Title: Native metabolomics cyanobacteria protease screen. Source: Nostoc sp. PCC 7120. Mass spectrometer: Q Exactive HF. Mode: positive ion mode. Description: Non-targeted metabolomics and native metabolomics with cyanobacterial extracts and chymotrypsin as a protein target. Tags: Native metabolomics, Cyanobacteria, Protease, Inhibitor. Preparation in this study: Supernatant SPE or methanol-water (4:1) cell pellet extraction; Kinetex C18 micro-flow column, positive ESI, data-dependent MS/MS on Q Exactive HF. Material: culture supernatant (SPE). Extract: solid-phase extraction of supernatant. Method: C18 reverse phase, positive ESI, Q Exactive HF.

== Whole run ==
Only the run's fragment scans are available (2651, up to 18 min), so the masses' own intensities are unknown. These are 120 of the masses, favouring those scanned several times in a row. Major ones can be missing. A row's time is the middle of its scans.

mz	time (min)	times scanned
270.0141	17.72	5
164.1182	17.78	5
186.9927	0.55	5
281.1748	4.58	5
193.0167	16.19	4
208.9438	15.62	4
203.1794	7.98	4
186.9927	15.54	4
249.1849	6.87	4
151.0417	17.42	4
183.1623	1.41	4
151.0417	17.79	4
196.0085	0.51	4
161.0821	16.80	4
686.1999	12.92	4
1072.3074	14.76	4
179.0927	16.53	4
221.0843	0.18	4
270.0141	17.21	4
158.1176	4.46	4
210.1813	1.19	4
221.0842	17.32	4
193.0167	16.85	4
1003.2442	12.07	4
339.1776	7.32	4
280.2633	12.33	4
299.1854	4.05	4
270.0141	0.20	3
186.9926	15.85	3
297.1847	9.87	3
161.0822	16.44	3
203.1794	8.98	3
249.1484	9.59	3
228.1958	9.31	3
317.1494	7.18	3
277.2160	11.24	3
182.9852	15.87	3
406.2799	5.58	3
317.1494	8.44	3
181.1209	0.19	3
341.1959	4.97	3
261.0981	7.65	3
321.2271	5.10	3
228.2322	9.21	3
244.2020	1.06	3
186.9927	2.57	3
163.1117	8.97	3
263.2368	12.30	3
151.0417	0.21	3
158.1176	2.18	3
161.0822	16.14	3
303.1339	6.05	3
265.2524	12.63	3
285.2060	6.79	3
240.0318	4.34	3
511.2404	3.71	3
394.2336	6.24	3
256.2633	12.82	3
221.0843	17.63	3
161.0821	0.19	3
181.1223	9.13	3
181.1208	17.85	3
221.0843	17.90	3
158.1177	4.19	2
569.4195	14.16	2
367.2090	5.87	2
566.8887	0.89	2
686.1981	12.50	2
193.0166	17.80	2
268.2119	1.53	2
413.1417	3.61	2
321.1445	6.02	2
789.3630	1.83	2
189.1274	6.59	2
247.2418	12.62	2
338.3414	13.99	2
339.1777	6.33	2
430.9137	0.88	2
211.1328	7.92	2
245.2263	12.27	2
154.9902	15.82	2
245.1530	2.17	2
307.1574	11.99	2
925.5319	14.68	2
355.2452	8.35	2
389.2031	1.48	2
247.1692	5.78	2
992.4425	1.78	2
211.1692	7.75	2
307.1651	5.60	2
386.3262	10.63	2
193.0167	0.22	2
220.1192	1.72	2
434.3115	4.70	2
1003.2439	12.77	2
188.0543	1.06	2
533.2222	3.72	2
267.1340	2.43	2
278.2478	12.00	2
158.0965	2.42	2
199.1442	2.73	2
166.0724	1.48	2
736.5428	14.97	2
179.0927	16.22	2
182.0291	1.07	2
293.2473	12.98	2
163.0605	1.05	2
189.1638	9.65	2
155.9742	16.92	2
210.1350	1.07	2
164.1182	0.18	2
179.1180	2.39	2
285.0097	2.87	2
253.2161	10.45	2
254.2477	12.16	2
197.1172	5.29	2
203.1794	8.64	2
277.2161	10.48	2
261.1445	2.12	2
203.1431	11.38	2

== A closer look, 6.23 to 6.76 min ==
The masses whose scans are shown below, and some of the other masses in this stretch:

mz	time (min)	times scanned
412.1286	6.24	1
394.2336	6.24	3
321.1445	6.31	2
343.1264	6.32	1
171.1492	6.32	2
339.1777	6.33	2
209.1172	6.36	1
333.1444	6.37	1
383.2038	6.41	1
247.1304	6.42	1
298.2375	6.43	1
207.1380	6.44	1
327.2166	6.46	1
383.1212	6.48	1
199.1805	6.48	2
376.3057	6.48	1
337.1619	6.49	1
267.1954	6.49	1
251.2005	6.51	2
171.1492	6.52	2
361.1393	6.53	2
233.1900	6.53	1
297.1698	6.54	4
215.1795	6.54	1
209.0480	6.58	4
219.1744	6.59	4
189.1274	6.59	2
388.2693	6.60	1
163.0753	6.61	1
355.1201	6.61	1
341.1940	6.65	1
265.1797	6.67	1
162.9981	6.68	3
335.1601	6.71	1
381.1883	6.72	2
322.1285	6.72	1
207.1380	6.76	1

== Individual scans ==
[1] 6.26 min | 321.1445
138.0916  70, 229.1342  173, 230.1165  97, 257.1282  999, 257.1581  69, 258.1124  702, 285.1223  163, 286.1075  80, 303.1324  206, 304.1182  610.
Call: The ion is C16H21N2O5+.
Peaks: m/z 138.0916 C8H12NO+ | m/z 229.1342 C14H17N2O+ loss of C2H4O4 | m/z 257.1282 C15H17N2O2+ loss of CH2O2 + H2O | m/z 258.1124 C15H16NO3+ loss of CH5NO2 | m/z 286.1075 C16H16NO4+ loss of H2O + NH3 | m/z 304.1182 C16H18NO5+ loss of NH3

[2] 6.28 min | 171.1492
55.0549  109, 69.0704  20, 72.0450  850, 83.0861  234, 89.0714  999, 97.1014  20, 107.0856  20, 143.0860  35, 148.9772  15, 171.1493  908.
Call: Ion C9H19N2O+, likely [M+H]+ of C9H18N2O; structure open.
Possible structures for C9H18N2O [M+H]+ (probability): 28% 3-Cyclohexyl-1,1-dimethylurea, CN(C)C(=O)NC1CCCCC1 | 72% not listed
Peaks: m/z 55.0549 C4H7+ | m/z 72.0450 C3H6NO+ loss of C6H13N | m/z 83.0861 C6H11+ loss of C3H8N2O | m/z 89.0714 C3H9N2O+ loss of C6H10 | m/z 171.1493 precursor

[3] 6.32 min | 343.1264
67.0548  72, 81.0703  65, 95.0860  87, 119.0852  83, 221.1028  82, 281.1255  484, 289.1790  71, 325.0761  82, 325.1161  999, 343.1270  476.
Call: The ion is C16H20N2NaO5+. This ion alone may not settle the call.
Peaks: m/z 67.0548 C5H7+ | m/z 81.0703 C6H9+ | m/z 95.0860 C7H11+ | m/z 119.0852 C9H11+ | m/z 281.1255 C14H19NO5+• | m/z 325.1161 C16H18N2NaO4+ loss of H2O | m/z 343.1270 precursor

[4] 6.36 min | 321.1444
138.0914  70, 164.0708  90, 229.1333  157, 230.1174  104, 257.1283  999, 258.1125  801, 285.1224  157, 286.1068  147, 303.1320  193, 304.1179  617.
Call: The ion is C16H21N2O5+.
Peaks: m/z 138.0914 C8H12NO+ | m/z 164.0708 C9H10NO2+ | m/z 229.1333 C14H17N2O+ loss of C2H4O4 | m/z 230.1174 C14H16NO2+ loss of C2H5NO3 | m/z 257.1283 C15H17N2O2+ loss of CH2O2 + H2O | m/z 258.1125 C15H16NO3+ loss of CH5NO2 | m/z 304.1179 C16H18NO5+ loss of NH3

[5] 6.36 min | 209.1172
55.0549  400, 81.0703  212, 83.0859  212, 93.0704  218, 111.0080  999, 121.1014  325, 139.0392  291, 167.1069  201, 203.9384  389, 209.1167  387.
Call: The ion is C12H17O3+.
Peaks: m/z 55.0549 C4H7+ | m/z 81.0703 C6H9+ | m/z 83.0859 C6H11+ | m/z 93.0704 C7H9+ | m/z 111.0080 C5H3O3+ loss of C7H14 | m/z 121.1014 C9H13+ loss of C3H4O3 | m/z 139.0392 C7H7O3+ loss of C5H10 | m/z 167.1069 C10H15O2+ loss of C2H2O | m/z 209.1167 precursor

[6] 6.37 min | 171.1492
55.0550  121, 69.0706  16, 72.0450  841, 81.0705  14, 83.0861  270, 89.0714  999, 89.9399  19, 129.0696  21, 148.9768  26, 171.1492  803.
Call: Ion C9H19N2O+, likely [M+H]+ of C9H18N2O; structure open.
Possible structures for C9H18N2O [M+H]+ (probability): 28% 3-Cyclohexyl-1,1-dimethylurea, CN(C)C(=O)NC1CCCCC1 | 72% not listed
Peaks: m/z 55.0550 C4H7+ | m/z 72.0450 C3H6NO+ loss of C6H13N | m/z 83.0861 C6H11+ loss of C3H8N2O | m/z 89.0714 C3H9N2O+ loss of C6H10 | m/z 171.1492 precursor

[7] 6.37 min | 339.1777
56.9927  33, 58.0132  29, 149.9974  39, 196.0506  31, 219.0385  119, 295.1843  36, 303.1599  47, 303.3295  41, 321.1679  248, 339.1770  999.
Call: Tentative composition C16H28NaO6+.

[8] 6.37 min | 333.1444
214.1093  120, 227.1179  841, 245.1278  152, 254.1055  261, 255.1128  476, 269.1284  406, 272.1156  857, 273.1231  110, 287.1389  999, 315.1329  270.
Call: Ion C17H21N2O5+, likely [M+H]+ of C17H20N2O5; structure open.
Peaks: m/z 227.1179 C14H15N2O+ | m/z 254.1055 C15H14N2O2+• | m/z 255.1128 C15H15N2O2+ loss of C2H6O3 | m/z 269.1284 C16H17N2O2+ loss of CH2O2 + H2O | m/z 272.1156 C15H16N2O3+• | m/z 273.1231 C15H17N2O3+ loss of C2H4O2 | m/z 287.1389 C16H19N2O3+ loss of CH2O2

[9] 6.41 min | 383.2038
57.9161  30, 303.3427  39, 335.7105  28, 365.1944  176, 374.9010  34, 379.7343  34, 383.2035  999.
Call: Precursor loses H2O to 365.1944. Formula candidates: C24H31O2S+ 0.48; C18H32NaO7+ 0.12. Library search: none.

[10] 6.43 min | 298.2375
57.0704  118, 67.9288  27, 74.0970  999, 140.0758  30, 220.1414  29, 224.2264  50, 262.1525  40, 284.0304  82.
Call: Ion C17H32NO3+, likely [M+H]+ of C17H31NO3; structure open.
Peaks: m/z 57.0704 C4H9+ | m/z 74.0970 C4H12N+

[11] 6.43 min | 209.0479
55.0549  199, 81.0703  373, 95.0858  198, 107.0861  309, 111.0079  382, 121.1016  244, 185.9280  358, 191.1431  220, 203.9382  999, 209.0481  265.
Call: Likely inorganic or metal-containing ion. This scan alone may not settle the call.

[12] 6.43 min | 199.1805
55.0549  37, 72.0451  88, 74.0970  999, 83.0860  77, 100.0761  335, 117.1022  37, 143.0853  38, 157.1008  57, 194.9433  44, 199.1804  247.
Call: Ion C11H23N2O+, likely [M+H]+ of C11H22N2O; structure open.
Possible structures for C11H22N2O [M+H]+ (probability): 20% 3-cyclohexyl-1,1-diethylurea, CCN(CC)C(=O)NC1CCCCC1 | 80% not listed
Peaks: m/z 72.0451 C3H6NO+ | m/z 74.0970 C4H12N+ | m/z 83.0860 C6H11+ | m/z 100.0761 C5H10NO+ loss of C6H13N | m/z 199.1804 precursor

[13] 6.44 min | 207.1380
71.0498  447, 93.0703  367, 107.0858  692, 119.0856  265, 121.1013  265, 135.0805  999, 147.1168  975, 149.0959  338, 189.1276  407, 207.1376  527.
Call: The ion is C13H19O2+.
Peaks: m/z 71.0498 C4H7O+ | m/z 93.0703 C7H9+ | m/z 107.0858 C8H11+ | m/z 119.0856 C9H11+ loss of C4H8O2 | m/z 121.1013 C9H13+ loss of C4H6O2 | m/z 135.0805 C9H11O+ loss of C4H8O | m/z 147.1168 C11H15+ loss of C2H4O2 | m/z 149.0959 C10H13O+ loss of C3H6O | m/z 189.1276 C13H17O+ loss of H2O | m/z 207.1376 precursor

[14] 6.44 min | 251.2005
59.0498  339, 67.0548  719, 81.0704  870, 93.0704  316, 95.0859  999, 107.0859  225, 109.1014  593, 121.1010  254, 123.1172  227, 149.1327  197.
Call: The ion is C16H27O2+. Class: Fatty Acyls.
Peaks: m/z 59.0498 C3H7O+ | m/z 67.0548 C5H7+ | m/z 81.0704 C6H9+ | m/z 93.0704 C7H9+ | m/z 95.0859 C7H11+ | m/z 107.0859 C8H11+ | m/z 109.1014 C8H13+ | m/z 121.1010 C9H13+ | m/z 123.1172 C9H15+ | m/z 149.1327 C11H17+

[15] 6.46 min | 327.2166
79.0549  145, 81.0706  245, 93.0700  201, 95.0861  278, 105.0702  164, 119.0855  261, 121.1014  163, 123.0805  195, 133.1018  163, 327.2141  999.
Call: Fragments with one fitting formula: 133.1018 C10H13+, 123.0805 C8H11O+, 121.1014 C9H13+, 119.0855 C9H11+, 105.0702 C8H9+, 95.0861 C7H11+, 93.0700 C7H9+. No confident formula. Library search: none.

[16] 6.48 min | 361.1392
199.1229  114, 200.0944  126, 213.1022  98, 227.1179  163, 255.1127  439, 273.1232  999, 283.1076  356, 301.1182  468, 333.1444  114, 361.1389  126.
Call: Ion C18H21N2O6+, likely [M+H]+ of C18H20N2O6; structure open.
Possible structures for C18H20N2O6 [M+H]+ (probability): 9% CC1=C(CCC(=O)O)C(=Cc2[nH]c(C=O)c(C)c2CCC(=O)O)NC1=O (in silico) | 3% Cc1c(-c2[nH]c(C=O)c(CCC(=O)O)c2C)[nH]c(C=O)c1CCC(=O)O (in silico) | 3% Cc1c(C=O)[nH]c(-c2[nH]c(C=O)c(C)c2CCC(=O)O)c1CCC(=O)O (in silico) | 85% not listed
Peaks: m/z 199.1229 C13H15N2+ | m/z 200.0944 C12H12N2O+• | m/z 213.1022 C13H13N2O+ | m/z 227.1179 C14H15N2O+ | m/z 255.1127 C15H15N2O2+ | m/z 273.1232 C15H17N2O3+ loss of C3H4O3 | m/z 283.1076 C16H15N2O3+ loss of C2H6O3 | m/z 301.1182 C16H17N2O4+ loss of C2H4O2 | m/z 333.1444 C17H21N2O5+ loss of CO | m/z 361.1389 precursor

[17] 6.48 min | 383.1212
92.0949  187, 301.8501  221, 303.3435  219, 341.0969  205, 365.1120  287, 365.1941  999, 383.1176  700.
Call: Appears at about the same time as scan 16, and the two masses fit one molecule, C18H20N2O6, as [M+H]+ there and [M+Na]+ here. That would make the ion C18H20N2NaO6+.

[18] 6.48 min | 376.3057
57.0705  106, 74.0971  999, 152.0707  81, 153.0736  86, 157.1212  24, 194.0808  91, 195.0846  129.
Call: Tentative composition C20H42NO5+.
Peaks: m/z 57.0705 C4H9+ | m/z 74.0971 C4H12N+ | m/z 152.0707 C8H10NO2+

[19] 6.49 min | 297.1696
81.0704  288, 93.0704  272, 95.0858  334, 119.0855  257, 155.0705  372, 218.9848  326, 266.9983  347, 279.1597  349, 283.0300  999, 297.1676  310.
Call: Tentative composition C16H25O5+.
Peaks: m/z 81.0704 C6H9+ | m/z 93.0704 C7H9+ | m/z 95.0858 C7H11+ | m/z 119.0855 C9H11+ | m/z 155.0705 C8H11O3+ | m/z 279.1597 C16H23O4+ loss of H2O | m/z 297.1676 precursor

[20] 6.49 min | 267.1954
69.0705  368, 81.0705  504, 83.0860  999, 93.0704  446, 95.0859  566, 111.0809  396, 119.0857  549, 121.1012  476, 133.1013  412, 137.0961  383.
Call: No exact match. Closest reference: FA 18:2;O3 ([M+H-2H2O]+ 293.2111), shifted by -26.0157 (-C2H2). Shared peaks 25, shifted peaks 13. That gives C16H27O3+. The link is tentative.
Peaks: m/z 69.0705 C5H9+ | m/z 81.0705 C6H9+ | m/z 83.0860 C6H11+ | m/z 93.0704 C7H9+ | m/z 95.0859 C7H11+ | m/z 111.0809 C7H11O+ | m/z 119.0857 C9H11+ | m/z 121.1012 C9H13+ | m/z 133.1013 C10H13+ | m/z 137.0961 C9H13O+

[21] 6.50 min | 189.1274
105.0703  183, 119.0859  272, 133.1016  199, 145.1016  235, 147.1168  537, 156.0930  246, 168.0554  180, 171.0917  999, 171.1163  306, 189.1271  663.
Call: The ion is C13H17O+.
Possible structures for C13H18O2 [M+H-H2O]+ (probability): 8% CC(=O)C=C=C1C(C)=CC(O)CC1(C)C | 4% 4-Oxo-b-ionone, CC(=O)C=CC1=C(C)C(=O)CCC1(C)C | 88% not listed
Peaks: m/z 105.0703 C8H9+ loss of C5H8O | m/z 119.0859 C9H11+ loss of C4H6O | m/z 133.1016 C10H13+ loss of C3H4O | m/z 145.1016 C11H13+ loss of C2H4O | m/z 147.1168 C11H15+ loss of C2H2O | m/z 156.0930 C12H12+• | m/z 171.1163 C13H15+ loss of H2O | m/z 189.1271 precursor

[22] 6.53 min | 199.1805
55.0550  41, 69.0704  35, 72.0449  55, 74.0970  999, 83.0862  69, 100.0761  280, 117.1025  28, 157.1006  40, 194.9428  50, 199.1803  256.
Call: Ion C11H23N2O+, likely [M+H]+ of C11H22N2O; structure open. Class: Organic carbonic acids and derivatives.
Possible structures for C11H22N2O [M+H]+ (probability): 20% 3-cyclohexyl-1,1-diethylurea, CCN(CC)C(=O)NC1CCCCC1 | 80% not listed
Peaks: m/z 55.0550 C4H7+ | m/z 72.0449 C3H6NO+ | m/z 74.0970 C4H12N+ | m/z 83.0862 C6H11+ | m/z 100.0761 C5H10NO+ loss of C6H13N | m/z 199.1803 precursor

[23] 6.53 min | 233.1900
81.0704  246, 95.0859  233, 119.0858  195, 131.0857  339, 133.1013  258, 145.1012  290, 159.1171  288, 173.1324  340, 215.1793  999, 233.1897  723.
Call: The ion is C16H25O+.
Peaks: m/z 81.0704 C6H9+ | m/z 95.0859 C7H11+ | m/z 119.0858 C9H11+ | m/z 131.0857 C10H11+ | m/z 133.1013 C10H13+ | m/z 145.1012 C11H13+ loss of C5H12O | m/z 159.1171 C12H15+ loss of C4H10O | m/z 173.1324 C13H17+ loss of C3H8O | m/z 215.1793 C16H23+ loss of H2O | m/z 233.1897 precursor

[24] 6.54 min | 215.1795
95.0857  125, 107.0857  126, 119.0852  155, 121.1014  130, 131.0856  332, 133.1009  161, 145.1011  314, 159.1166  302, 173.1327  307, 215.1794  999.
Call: The ion is C16H23+.
Peaks: m/z 95.0857 C7H11+ | m/z 107.0857 C8H11+ | m/z 119.0852 C9H11+ loss of C7H12 | m/z 121.1014 C9H13+ loss of C7H10 | m/z 131.0856 C10H11+ loss of C6H12 | m/z 133.1009 C10H13+ loss of C6H10 | m/z 145.1011 C11H13+ loss of C5H10 | m/z 159.1166 C12H15+ loss of C4H8 | m/z 173.1327 C13H17+ loss of C3H6 | m/z 215.1794 precursor

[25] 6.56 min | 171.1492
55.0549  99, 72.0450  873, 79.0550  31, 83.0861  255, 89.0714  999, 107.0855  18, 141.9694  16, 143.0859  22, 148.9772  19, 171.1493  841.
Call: Ion C9H19N2O+, likely [M+H]+ of C9H18N2O; structure open.
Possible structures for C9H18N2O [M+H]+ (probability): 28% 3-Cyclohexyl-1,1-dimethylurea, CN(C)C(=O)NC1CCCCC1 | 72% not listed
Peaks: m/z 55.0549 C4H7+ | m/z 72.0450 C3H6NO+ loss of C6H13N | m/z 83.0861 C6H11+ loss of C3H8N2O | m/z 89.0714 C3H9N2O+ loss of C6H10 | m/z 171.1493 precursor

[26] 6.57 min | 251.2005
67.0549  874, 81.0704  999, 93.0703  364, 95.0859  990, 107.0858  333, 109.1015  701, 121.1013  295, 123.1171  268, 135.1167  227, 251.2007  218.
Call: The ion is C16H27O2+. Class: Fatty Acyls.
Peaks: m/z 67.0549 C5H7+ | m/z 81.0704 C6H9+ | m/z 93.0703 C7H9+ | m/z 95.0859 C7H11+ | m/z 107.0858 C8H11+ | m/z 109.1015 C8H13+ | m/z 121.1013 C9H13+ | m/z 123.1171 C9H15+ | m/z 135.1167 C10H15+ | m/z 251.2007 precursor

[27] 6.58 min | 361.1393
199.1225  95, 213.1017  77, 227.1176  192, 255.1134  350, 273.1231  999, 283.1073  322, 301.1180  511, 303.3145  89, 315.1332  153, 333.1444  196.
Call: Ion C18H21N2O6+, likely [M+H]+ of C18H20N2O6; structure open.
Possible structures for C18H20N2O6 [M+H]+ (probability): 9% CC1=C(CCC(=O)O)C(=Cc2[nH]c(C=O)c(C)c2CCC(=O)O)NC1=O (in silico) | 3% Cc1c(-c2[nH]c(C=O)c(CCC(=O)O)c2C)[nH]c(C=O)c1CCC(=O)O (in silico) | 3% Cc1c(C=O)[nH]c(-c2[nH]c(C=O)c(C)c2CCC(=O)O)c1CCC(=O)O (in silico) | 85% not listed
Peaks: m/z 199.1225 C13H15N2+ | m/z 227.1176 C14H15N2O+ | m/z 255.1134 C15H15N2O2+ | m/z 273.1231 C15H17N2O3+ loss of C3H4O3 | m/z 301.1180 C16H17N2O4+ loss of C2H4O2 | m/z 333.1444 C17H21N2O5+ loss of CO

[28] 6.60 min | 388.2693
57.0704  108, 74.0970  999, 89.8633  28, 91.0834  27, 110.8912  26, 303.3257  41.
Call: Tentative composition C20H38NO6+.
Peaks: m/z 57.0704 C4H9+ | m/z 74.0970 C4H12N+

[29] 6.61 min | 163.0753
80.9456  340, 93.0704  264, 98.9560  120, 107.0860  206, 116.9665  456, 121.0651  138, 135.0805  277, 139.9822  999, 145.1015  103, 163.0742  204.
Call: Tentative composition C10H11O2+. This spectrum alone may not be enough to confirm it. Some main peaks are unassigned, so the spectrum may be mixed.

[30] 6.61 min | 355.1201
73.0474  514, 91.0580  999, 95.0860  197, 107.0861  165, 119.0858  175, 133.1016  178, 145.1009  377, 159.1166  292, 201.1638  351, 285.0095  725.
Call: Fragments with one fitting formula: 133.1016 C10H13+, 119.0858 C9H11+, 107.0861 C8H11+, 95.0860 C7H11+. No confident formula. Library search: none.

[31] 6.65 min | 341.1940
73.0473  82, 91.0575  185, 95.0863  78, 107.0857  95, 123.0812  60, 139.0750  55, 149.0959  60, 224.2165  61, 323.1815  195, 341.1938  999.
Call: Fragments with one fitting formula: 123.0812 C8H11O+, 107.0857 C8H11+. No confident formula. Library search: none.

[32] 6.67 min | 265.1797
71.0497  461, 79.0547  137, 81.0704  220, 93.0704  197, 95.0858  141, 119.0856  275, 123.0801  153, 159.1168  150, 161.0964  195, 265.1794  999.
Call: The ion is C16H25O3+.
Peaks: m/z 71.0497 C4H7O+ | m/z 79.0547 C6H7+ | m/z 81.0704 C6H9+ | m/z 93.0704 C7H9+ | m/z 95.0858 C7H11+ | m/z 119.0856 C9H11+ | m/z 123.0801 C8H11O+ | m/z 159.1168 C12H15+ | m/z 161.0964 C11H13O+ | m/z 265.1794 precursor

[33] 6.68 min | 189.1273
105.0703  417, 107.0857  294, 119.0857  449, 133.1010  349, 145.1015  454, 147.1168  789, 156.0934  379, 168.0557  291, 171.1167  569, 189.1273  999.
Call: The ion is C13H17O+.
Peaks: m/z 105.0703 C8H9+ loss of C5H8O | m/z 107.0857 C8H11+ loss of C5H6O | m/z 119.0857 C9H11+ loss of C4H6O | m/z 133.1010 C10H13+ loss of C3H4O | m/z 145.1015 C11H13+ loss of C2H4O | m/z 147.1168 C11H15+ loss of C2H2O | m/z 156.0934 C12H12+• | m/z 171.1167 C13H15+ loss of H2O | m/z 189.1273 precursor

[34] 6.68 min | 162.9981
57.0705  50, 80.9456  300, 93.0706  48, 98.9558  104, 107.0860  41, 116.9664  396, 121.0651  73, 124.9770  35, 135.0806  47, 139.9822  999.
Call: Likely inorganic or metal-containing ion.

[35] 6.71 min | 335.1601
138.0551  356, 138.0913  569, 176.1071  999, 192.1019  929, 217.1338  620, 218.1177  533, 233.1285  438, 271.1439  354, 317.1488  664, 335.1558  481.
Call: The ion is C17H23N2O5+.
Peaks: m/z 138.0551 C7H8NO2+ | m/z 138.0913 C8H12NO+ | m/z 176.1071 C11H14NO+ | m/z 192.1019 C11H14NO2+ | m/z 217.1338 C13H17N2O+ | m/z 218.1177 C13H16NO2+ | m/z 233.1285 C13H17N2O2+ | m/z 271.1439 C16H19N2O2+ loss of CH2O2 + H2O

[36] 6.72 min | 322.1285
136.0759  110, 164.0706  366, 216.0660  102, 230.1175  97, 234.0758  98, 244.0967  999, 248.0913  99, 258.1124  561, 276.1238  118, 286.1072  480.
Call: Ion C16H20NO6+, likely [M+H]+ of C16H19NO6; structure open.
Peaks: m/z 136.0759 C8H10NO+ | m/z 164.0706 C9H10NO2+ | m/z 216.0660 C12H10NO3+ | m/z 230.1175 C14H16NO2+ loss of C2H4O4 | m/z 234.0758 C12H12NO4+ loss of C4H8O2 | m/z 244.0967 C14H14NO3+ loss of C2H6O3 | m/z 258.1124 C15H16NO3+ loss of CH2O2 + H2O | m/z 276.1238 C15H18NO4+ loss of CH2O2 | m/z 286.1072 C16H16NO4+ loss of 2 H2O

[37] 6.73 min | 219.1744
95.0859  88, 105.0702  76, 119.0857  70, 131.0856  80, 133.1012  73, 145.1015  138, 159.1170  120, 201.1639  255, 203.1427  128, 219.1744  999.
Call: The ion is C15H23O+.
Peaks: m/z 95.0859 C7H11+ | m/z 105.0702 C8H9+ | m/z 119.0857 C9H11+ | m/z 131.0856 C10H11+ loss of C5H12O | m/z 133.1012 C10H13+ loss of C5H10O | m/z 145.1015 C11H13+ loss of C4H10O | m/z 159.1170 C12H15+ loss of C3H8O | m/z 201.1639 C15H21+ loss of H2O | m/z 203.1427 C14H19O+ loss of CH4 | m/z 219.1744 precursor

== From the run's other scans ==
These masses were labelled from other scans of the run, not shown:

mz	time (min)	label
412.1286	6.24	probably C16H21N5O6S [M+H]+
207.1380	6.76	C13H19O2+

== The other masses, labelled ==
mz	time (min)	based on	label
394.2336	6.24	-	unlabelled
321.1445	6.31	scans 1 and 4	C16H21N2O5+
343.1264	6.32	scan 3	probably C16H20N2NaO5+
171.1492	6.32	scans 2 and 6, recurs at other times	probably C9H18N2O [M+H]+ (perhaps background, or a peak's tail)
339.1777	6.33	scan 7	tentatively C16H28NaO6+
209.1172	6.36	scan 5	C12H17O3+
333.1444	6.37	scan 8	probably C17H20N2O5 [M+H]+
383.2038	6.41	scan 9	unlabelled
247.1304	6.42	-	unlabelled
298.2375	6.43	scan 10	probably C17H31NO3 [M+H]+
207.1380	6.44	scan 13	C13H19O2+
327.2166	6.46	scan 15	unlabelled
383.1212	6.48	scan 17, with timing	probably [M+Na]+ of the molecule that gives 361.1393 (C18H20N2O6)
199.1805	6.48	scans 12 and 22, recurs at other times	probably C11H22N2O [M+H]+ (perhaps background, or a peak's tail)
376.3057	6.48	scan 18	tentatively C20H42NO5+
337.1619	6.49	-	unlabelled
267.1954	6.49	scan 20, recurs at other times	C16H27O3+ (perhaps background, or a peak's tail)
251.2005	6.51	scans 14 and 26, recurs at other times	C16H27O2+ (perhaps background, or a peak's tail)
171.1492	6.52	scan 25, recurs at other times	probably C9H18N2O [M+H]+ (perhaps background, or a peak's tail)
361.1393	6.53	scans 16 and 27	probably C18H20N2O6 [M+H]+
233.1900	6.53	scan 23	C16H25O+
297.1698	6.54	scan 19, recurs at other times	tentatively C16H25O5+ (perhaps background, or a peak's tail)
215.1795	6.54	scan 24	C16H23+
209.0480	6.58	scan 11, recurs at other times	probably an inorganic or metal-containing ion (perhaps background, or a peak's tail)
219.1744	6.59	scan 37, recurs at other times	C15H23O+ (perhaps background, or a peak's tail)
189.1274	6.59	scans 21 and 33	C13H17O+
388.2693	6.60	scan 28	tentatively C20H38NO6+
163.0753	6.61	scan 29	tentatively C10H11O2+ (the spectrum may be mixed)
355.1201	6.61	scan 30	unlabelled
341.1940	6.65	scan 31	unlabelled
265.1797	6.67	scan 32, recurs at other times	C16H25O3+ (perhaps background, or a peak's tail)
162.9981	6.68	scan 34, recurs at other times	probably an inorganic or metal-containing ion (perhaps background, or a peak's tail)
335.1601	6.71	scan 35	C17H23N2O5+
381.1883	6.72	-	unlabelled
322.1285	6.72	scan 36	probably C16H19NO6 [M+H]+

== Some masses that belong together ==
- At 6.53 min, 2 masses probably come from one molecule, C18H20N2O6: 361.1393 [M+H]+ and 383.1212 [M+Na]+.